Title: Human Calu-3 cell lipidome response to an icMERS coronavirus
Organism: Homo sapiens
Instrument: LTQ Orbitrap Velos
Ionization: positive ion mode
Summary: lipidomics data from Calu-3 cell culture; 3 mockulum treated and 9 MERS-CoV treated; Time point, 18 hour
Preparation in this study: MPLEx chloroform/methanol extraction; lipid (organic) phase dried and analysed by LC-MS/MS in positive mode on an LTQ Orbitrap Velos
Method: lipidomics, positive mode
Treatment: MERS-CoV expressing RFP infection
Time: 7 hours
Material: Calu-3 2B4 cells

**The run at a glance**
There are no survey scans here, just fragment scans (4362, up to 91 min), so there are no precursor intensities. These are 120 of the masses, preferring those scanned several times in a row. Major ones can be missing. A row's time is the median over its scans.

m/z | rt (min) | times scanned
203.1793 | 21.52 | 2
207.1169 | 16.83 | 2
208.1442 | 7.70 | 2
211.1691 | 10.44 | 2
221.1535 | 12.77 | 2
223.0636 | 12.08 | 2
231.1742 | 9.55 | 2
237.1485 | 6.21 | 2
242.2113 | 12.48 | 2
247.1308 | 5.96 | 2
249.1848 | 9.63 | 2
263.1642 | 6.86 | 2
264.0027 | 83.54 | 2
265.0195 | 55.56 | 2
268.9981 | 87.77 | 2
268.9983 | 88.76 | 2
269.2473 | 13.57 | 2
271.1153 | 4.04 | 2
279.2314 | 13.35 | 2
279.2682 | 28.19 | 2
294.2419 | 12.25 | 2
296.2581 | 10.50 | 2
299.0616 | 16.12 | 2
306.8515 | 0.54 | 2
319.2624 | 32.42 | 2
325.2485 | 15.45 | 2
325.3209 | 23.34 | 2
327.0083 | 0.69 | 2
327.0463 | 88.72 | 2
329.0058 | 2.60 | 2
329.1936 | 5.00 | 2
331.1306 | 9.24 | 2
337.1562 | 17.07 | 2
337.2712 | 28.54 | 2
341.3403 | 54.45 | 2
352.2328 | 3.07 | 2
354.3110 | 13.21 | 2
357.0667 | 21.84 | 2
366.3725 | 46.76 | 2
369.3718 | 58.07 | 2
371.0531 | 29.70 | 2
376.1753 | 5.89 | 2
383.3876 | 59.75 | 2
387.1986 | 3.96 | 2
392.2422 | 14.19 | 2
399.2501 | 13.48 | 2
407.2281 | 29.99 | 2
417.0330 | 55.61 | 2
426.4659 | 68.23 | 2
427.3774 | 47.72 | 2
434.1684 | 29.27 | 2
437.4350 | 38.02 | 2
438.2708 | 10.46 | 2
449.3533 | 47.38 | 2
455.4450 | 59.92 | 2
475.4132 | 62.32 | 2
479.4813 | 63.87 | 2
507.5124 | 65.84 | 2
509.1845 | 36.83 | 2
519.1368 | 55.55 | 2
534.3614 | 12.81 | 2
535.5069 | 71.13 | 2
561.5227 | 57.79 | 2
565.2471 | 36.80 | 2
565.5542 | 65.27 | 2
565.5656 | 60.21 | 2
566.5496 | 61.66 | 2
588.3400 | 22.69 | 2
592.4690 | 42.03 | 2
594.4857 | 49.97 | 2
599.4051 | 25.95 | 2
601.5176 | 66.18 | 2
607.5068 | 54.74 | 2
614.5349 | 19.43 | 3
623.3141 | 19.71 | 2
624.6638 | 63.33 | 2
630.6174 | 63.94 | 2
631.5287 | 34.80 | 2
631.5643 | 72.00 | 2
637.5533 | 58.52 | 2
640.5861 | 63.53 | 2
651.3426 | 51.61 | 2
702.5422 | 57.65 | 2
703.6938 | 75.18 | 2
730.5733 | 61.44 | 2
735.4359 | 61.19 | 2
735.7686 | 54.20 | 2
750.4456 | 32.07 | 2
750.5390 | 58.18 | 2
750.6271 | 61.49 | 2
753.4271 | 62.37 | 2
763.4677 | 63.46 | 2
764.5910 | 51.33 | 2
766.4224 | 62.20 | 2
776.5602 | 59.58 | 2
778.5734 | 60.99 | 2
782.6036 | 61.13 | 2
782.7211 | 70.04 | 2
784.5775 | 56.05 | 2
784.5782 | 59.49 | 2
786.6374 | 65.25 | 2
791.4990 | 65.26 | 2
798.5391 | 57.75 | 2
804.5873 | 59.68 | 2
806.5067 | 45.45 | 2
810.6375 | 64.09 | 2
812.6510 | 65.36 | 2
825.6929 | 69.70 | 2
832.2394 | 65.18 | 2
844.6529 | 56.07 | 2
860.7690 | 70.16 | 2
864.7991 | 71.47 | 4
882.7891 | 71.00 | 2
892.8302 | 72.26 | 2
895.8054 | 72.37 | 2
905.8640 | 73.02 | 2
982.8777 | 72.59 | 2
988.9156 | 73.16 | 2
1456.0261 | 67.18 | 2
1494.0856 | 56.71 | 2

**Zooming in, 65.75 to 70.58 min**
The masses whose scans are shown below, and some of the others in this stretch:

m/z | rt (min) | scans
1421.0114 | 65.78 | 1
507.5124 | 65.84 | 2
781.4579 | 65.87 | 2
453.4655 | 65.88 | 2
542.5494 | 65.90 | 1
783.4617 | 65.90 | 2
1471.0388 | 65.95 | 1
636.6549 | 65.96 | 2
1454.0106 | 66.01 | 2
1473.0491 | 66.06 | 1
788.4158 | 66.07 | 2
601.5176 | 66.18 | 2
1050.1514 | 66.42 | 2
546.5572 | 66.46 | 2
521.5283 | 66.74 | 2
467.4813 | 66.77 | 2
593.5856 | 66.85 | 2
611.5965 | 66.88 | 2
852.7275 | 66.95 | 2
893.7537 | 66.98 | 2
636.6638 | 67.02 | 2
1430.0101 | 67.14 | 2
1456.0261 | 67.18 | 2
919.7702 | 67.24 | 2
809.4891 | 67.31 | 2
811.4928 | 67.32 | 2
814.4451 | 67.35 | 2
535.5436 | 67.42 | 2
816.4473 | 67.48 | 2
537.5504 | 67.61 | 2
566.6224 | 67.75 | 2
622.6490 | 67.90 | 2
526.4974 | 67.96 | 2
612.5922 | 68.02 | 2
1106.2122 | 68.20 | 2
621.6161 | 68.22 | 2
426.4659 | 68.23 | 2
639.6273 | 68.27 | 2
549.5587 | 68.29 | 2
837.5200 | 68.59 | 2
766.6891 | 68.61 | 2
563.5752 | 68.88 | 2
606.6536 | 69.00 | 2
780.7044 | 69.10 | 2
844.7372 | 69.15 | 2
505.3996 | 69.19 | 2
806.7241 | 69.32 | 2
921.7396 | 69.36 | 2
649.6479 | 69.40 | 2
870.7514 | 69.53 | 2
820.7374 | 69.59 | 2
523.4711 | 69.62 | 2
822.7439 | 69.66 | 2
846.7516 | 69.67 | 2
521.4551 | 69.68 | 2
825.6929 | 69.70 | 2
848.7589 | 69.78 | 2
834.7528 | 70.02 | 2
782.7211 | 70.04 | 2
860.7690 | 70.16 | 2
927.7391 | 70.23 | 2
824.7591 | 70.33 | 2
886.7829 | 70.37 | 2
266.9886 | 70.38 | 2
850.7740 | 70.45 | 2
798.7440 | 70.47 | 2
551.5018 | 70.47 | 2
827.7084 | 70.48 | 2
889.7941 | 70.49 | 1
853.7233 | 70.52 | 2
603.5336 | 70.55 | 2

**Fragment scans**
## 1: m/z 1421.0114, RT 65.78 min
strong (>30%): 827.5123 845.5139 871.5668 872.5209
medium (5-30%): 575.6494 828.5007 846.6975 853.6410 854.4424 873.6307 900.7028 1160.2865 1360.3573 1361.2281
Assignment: Best ion formula, uncertain: C77H146NO17P2+. The selected precursor is its M+2 isotope peak.

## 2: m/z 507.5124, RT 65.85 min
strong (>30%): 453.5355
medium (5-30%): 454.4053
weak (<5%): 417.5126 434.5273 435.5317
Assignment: Best ion formula, uncertain: C34H67O2+. A better scan would help confirm this. Much of the strong signal is not assigned to this ion.

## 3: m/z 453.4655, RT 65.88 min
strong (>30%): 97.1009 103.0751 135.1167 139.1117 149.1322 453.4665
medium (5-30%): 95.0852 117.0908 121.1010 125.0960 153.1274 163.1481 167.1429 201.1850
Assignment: Tentatively methyl nonacosanoate, CCCCCCCCCCCCCCCCCCCCCCCCCCCCC(=O)OC or a related isomer (C30H60O2, [M+H]+). (p = 0.51). Class: Fatty Acyls.
Fragment ions:
  453.4665: C30H61O2+ precursor
  201.1850: C12H25O2+
  167.1429: C11H19O+
  163.1481: C12H19+
  153.1274: C10H17O+
  149.1322: C11H17+
  139.1117: C9H15O+
  135.1167: C10H15+
  125.0960: C8H13O+
  121.1010: C9H13+
  117.0908: C6H13O2+
  103.0751: C5H11O2+
  97.1009: C7H13+
  95.0852: C7H11+
Structure candidates for C30H60O2 [M+H]+, most likely first:
  methyl nonacosanoate, CCCCCCCCCCCCCCCCCCCCCCCCCCCCC(=O)OC: 37%
  ethyl octacosanoate, CCCCCCCCCCCCCCCCCCCCCCCCCCCC(=O)OCC: 6%
  Octyl docosanoate, CCCCCCCCCCCCCCCCCCCCCC(=O)OCCCCCCCC: 4%
  something else: 53%

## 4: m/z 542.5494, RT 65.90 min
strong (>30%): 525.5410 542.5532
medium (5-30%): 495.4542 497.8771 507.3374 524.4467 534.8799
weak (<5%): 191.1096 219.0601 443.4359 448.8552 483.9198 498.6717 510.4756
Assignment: Best ion formula, uncertain: C34H72NO3+. A better scan would help confirm this. Much of the strong signal is not assigned to this ion.

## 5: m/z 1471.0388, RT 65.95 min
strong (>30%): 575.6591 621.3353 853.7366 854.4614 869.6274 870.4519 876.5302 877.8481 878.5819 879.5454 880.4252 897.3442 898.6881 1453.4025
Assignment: Best ion formula, uncertain: C81H150NO17P2+. A better scan would help confirm this. Much of the strong signal is not assigned to this ion.

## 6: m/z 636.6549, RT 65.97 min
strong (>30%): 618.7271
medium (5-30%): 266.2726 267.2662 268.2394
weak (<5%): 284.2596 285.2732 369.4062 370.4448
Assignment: Reads as inorganic or metal-containing ion. A better scan would help confirm this. (p = 0.78)

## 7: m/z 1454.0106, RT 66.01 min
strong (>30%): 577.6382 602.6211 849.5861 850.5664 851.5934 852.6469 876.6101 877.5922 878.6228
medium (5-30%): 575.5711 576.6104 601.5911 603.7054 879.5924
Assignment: Best ion formula, uncertain: C81H147O17P2+. Another ion of the same compound would help confirm this. Much of the strong signal is not assigned to this ion.

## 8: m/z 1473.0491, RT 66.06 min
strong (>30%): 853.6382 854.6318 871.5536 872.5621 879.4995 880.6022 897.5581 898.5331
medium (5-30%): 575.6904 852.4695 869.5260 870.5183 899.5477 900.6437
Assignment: Best ion formula, uncertain: C81H152NO17P2+. A better scan would help confirm this. Much of the strong signal is not assigned to this ion.

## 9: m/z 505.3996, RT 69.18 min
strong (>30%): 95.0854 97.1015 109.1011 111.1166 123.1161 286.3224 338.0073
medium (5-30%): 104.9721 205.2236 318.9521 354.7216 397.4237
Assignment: Best ion formula, uncertain: C30H53N2O4+. (p = 0.72).
Fragment ions:
  123.1161: C9H15+
  111.1166: C8H15+
  109.1011: C8H13+
  97.1015: C7H13+
  95.0854: C7H11+

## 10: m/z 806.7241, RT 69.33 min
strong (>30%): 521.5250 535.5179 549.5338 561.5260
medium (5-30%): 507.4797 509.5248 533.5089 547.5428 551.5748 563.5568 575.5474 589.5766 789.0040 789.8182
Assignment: Ion formula C50H96NO6+; adduct and structure open. A better scan would help confirm this.

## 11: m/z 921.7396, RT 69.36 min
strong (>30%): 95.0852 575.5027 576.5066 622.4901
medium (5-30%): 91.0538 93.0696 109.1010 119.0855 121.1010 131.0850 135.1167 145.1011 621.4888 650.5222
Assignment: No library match. No confident formula. Small ions: 145.1011 C11H13+, 135.1167 C10H15+, 131.0850 C10H11+, 121.1010 C9H13+, 119.0855 C9H11+, 109.1010 C8H13+, 95.0852 C7H11+, 93.0696 C7H9+, 91.0538 C7H7+. Commonly read as 91.0538 (benzyl or tropylium), though other structures fit.

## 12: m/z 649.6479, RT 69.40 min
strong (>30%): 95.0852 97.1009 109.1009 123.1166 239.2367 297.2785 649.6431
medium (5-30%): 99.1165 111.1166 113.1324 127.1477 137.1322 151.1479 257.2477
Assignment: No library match. Candidate ion formulas, none certain: C43H85O3+ 0.87. If right, neutral C43H84O3, [M+H]+. If C43H85O3+: fragments: 297.2785 C19H37O2+, 257.2477 C16H33O2+, 239.2367 C16H31O+, 151.1479 C11H19+, 137.1322 C10H17+, 127.1477 C9H19+, 123.1166 C9H15+, 113.1324 C8H17+, 111.1166 C8H15+, 109.1009 C8H13+, 99.1165 C7H15+, 97.1009 C7H13+, 95.0852 C7H11+.

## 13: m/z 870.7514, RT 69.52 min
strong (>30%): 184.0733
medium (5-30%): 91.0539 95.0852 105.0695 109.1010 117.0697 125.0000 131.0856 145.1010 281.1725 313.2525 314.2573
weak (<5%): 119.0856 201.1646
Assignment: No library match. No confident formula. Small ions: 145.1010 C11H13+, 131.0856 C10H11+, 117.0697 C9H9+, 109.1010 C8H13+, 105.0695 C8H9+, 95.0852 C7H11+, 91.0539 C7H7+.

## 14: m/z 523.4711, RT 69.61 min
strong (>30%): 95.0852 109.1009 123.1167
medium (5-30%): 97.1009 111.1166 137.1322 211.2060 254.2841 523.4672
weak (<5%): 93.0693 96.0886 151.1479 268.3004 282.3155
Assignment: Best ion formula, uncertain: C33H63O4+.
Fragment ions:
  523.4672: C33H63O4+ precursor
  211.2060: C14H27O+
  137.1322: C10H17+
  123.1167: C9H15+
  111.1166: C8H15+
  109.1009: C8H13+
  97.1009: C7H13+
  95.0852: C7H11+

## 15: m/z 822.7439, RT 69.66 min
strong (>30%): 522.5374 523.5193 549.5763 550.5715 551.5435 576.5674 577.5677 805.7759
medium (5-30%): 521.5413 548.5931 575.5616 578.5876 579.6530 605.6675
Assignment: Best ion formula, uncertain: C51H98NO6+. The selected precursor is its M+2 isotope peak.

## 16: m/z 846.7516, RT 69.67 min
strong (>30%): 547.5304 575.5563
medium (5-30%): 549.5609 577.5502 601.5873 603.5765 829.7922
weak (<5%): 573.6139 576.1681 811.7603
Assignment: Ion formula C53H100NO6+; adduct and structure open. A better scan would help confirm this.

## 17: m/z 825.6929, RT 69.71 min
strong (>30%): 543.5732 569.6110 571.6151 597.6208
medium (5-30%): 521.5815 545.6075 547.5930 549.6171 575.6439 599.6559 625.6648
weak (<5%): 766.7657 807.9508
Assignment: Ion formula C51H94NaO6+; adduct and structure open. A better scan would help confirm this.

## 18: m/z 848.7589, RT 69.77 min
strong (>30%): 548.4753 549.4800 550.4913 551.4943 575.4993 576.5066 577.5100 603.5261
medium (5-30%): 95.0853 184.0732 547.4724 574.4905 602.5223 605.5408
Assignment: Best ion formula, uncertain: C53H100NO6+. The selected precursor is its M+2 isotope peak.

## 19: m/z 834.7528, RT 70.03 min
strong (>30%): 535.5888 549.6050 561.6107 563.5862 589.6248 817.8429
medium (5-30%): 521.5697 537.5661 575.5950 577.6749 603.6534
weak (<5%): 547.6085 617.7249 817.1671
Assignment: Best ion formula, uncertain: C52H100NO6+. A better scan would help confirm this.

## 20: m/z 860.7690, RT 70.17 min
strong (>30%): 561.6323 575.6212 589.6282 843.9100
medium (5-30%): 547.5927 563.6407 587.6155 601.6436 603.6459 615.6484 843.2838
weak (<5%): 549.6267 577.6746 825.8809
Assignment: C54H102NO6+; most likely C54H98O6 as [M+NH4]+. No structure assigned. (p = 0.73).
Fragment ions:
  603.6459: C42H83O+
  589.6282: C41H81O+
  561.6323: C40H81+

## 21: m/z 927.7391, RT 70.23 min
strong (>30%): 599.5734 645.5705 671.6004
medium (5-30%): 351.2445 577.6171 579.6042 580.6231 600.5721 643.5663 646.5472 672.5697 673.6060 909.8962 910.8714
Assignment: Ion formula C59H100NaO6+; adduct and structure open. A better scan would help confirm this.

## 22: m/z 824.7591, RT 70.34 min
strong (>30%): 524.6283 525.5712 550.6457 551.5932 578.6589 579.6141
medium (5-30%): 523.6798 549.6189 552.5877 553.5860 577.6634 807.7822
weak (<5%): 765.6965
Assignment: Best ion formula, uncertain: C51H100NO6+. The selected precursor is its M+2 isotope peak.

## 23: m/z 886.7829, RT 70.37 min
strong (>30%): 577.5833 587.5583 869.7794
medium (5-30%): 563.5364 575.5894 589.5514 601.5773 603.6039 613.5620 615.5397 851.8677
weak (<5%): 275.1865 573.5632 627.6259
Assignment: Ion formula C56H104NO6+; adduct and structure open. (p = 0.97). Class: Glycerolipids. A better scan would help confirm this.
Fragment ions:
  869.7794: C56H103NO5+•
  627.6259: C40H83O4+
  601.5773: C37H77O5+
  587.5583: C36H75O5+

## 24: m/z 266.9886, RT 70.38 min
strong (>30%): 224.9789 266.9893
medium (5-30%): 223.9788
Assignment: Reads as inorganic or metal-containing ion. (p = 0.80)

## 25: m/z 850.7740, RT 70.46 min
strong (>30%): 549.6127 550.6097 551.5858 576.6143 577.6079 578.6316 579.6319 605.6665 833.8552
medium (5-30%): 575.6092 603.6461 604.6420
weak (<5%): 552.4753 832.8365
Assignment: Best ion formula, uncertain: C53H102NO6+. The selected precursor is its M+2 isotope peak.

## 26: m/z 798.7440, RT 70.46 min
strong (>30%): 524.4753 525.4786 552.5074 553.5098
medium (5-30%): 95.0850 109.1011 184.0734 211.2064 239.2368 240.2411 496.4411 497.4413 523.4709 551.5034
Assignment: Best ion formula, uncertain: C49H98NO6+. The selected precursor is its M+2 isotope peak.

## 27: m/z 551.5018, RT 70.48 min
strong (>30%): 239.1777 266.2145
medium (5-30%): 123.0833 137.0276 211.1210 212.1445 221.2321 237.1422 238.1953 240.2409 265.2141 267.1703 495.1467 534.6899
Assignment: Ion formula C35H67O4+; adduct and structure open. A better scan would help confirm this.

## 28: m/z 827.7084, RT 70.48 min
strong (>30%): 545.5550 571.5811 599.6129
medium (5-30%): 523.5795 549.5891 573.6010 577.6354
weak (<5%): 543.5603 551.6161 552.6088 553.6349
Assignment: C51H96NaO6+; most likely C51H96O6 as [M+Na]+. No structure assigned. (p = 0.88). Class: Glycerolipids. A better scan would help confirm this.
Fragment ions:
  599.6129: C42H79O+
  571.5811: C40H75O+
  523.5795: C36H75O+

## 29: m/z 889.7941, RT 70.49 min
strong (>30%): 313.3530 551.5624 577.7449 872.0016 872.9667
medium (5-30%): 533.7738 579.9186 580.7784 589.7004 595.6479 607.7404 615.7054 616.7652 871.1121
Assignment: Best ion formula, uncertain: C55H105N2O6+. Another ion of the same compound would help confirm this.

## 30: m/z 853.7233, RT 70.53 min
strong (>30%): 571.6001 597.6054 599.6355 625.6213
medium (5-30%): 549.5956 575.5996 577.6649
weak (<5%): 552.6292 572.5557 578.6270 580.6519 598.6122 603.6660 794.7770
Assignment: Ion formula C53H98NaO6+; adduct and structure open. A better scan would help confirm this.

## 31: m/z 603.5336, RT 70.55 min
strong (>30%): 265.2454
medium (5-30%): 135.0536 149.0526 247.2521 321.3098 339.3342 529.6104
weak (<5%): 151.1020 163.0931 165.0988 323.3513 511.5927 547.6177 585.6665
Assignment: Ion formula C39H71O4+; adduct and structure open. A better scan would help confirm this.

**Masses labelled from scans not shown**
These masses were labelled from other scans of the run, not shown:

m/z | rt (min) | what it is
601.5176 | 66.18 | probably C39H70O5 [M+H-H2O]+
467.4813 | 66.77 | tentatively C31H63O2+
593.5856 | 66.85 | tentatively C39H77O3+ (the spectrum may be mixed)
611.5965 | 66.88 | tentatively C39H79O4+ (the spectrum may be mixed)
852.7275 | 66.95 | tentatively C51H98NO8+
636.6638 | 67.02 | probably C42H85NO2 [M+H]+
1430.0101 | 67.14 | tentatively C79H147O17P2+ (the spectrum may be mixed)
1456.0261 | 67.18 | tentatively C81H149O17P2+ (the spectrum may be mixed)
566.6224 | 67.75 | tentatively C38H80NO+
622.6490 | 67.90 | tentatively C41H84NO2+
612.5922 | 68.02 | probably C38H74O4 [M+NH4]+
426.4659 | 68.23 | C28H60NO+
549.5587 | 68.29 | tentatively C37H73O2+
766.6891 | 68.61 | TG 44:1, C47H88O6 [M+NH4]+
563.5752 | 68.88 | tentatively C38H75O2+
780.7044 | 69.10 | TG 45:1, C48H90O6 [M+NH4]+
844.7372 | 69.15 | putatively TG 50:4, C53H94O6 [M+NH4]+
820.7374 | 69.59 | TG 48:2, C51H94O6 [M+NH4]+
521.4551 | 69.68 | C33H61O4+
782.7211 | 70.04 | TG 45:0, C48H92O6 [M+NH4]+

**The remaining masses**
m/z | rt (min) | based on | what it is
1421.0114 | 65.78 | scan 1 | perhaps an isotope peak of C77H146NO17P2+
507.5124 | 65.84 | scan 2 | tentatively C34H67O2+ (the spectrum may be mixed)
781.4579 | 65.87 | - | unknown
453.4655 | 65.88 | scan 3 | tentatively methyl nonacosanoate or an isomer, C30H60O2 [M+H]+
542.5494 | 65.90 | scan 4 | tentatively C34H72NO3+ (the spectrum may be mixed)
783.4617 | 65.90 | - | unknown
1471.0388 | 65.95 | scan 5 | tentatively C81H150NO17P2+ (the spectrum may be mixed)
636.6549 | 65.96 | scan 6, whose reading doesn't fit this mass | unknown
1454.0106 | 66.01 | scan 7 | tentatively C81H147O17P2+ (the spectrum may be mixed)
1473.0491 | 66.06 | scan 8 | tentatively C81H152NO17P2+ (the spectrum may be mixed)
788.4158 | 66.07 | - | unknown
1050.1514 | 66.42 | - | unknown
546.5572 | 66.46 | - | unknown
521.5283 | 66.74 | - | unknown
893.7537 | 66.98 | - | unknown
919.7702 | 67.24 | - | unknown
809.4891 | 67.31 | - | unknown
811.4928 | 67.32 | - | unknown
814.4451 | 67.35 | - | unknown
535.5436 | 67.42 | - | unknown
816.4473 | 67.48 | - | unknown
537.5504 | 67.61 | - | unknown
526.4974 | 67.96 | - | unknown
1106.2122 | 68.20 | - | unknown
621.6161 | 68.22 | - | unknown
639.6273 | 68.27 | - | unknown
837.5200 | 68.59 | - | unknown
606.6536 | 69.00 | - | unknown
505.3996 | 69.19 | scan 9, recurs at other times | tentatively C30H53N2O4+ (perhaps background, or a peak's tail)
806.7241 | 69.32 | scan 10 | probably C50H96NO6+
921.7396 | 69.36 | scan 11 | unknown
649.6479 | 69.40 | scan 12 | unknown
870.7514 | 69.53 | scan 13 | unknown
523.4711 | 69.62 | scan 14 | tentatively C33H63O4+
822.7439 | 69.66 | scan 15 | perhaps an isotope peak of C51H98NO6+
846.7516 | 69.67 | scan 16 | probably C53H100NO6+
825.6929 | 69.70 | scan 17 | probably C51H94NaO6+
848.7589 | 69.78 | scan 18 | perhaps an isotope peak of C53H100NO6+
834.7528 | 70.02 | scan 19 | tentatively C52H100NO6+
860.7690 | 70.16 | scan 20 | probably C54H98O6 [M+NH4]+
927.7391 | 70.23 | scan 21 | probably C59H100NaO6+
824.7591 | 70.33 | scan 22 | perhaps an isotope peak of C51H100NO6+
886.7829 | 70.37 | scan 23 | probably C56H104NO6+
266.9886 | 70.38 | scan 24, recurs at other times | probably an inorganic or metal-containing ion (perhaps background, or a peak's tail)
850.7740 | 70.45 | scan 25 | perhaps an isotope peak of C53H102NO6+
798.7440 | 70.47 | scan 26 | perhaps an isotope peak of C49H98NO6+
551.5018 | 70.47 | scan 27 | probably C35H67O4+
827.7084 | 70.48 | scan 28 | probably C51H96O6 [M+Na]+
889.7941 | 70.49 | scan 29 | tentatively C55H105N2O6+
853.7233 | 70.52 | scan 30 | probably C53H98NaO6+
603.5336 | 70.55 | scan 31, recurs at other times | probably C39H71O4+ (perhaps background, or a peak's tail)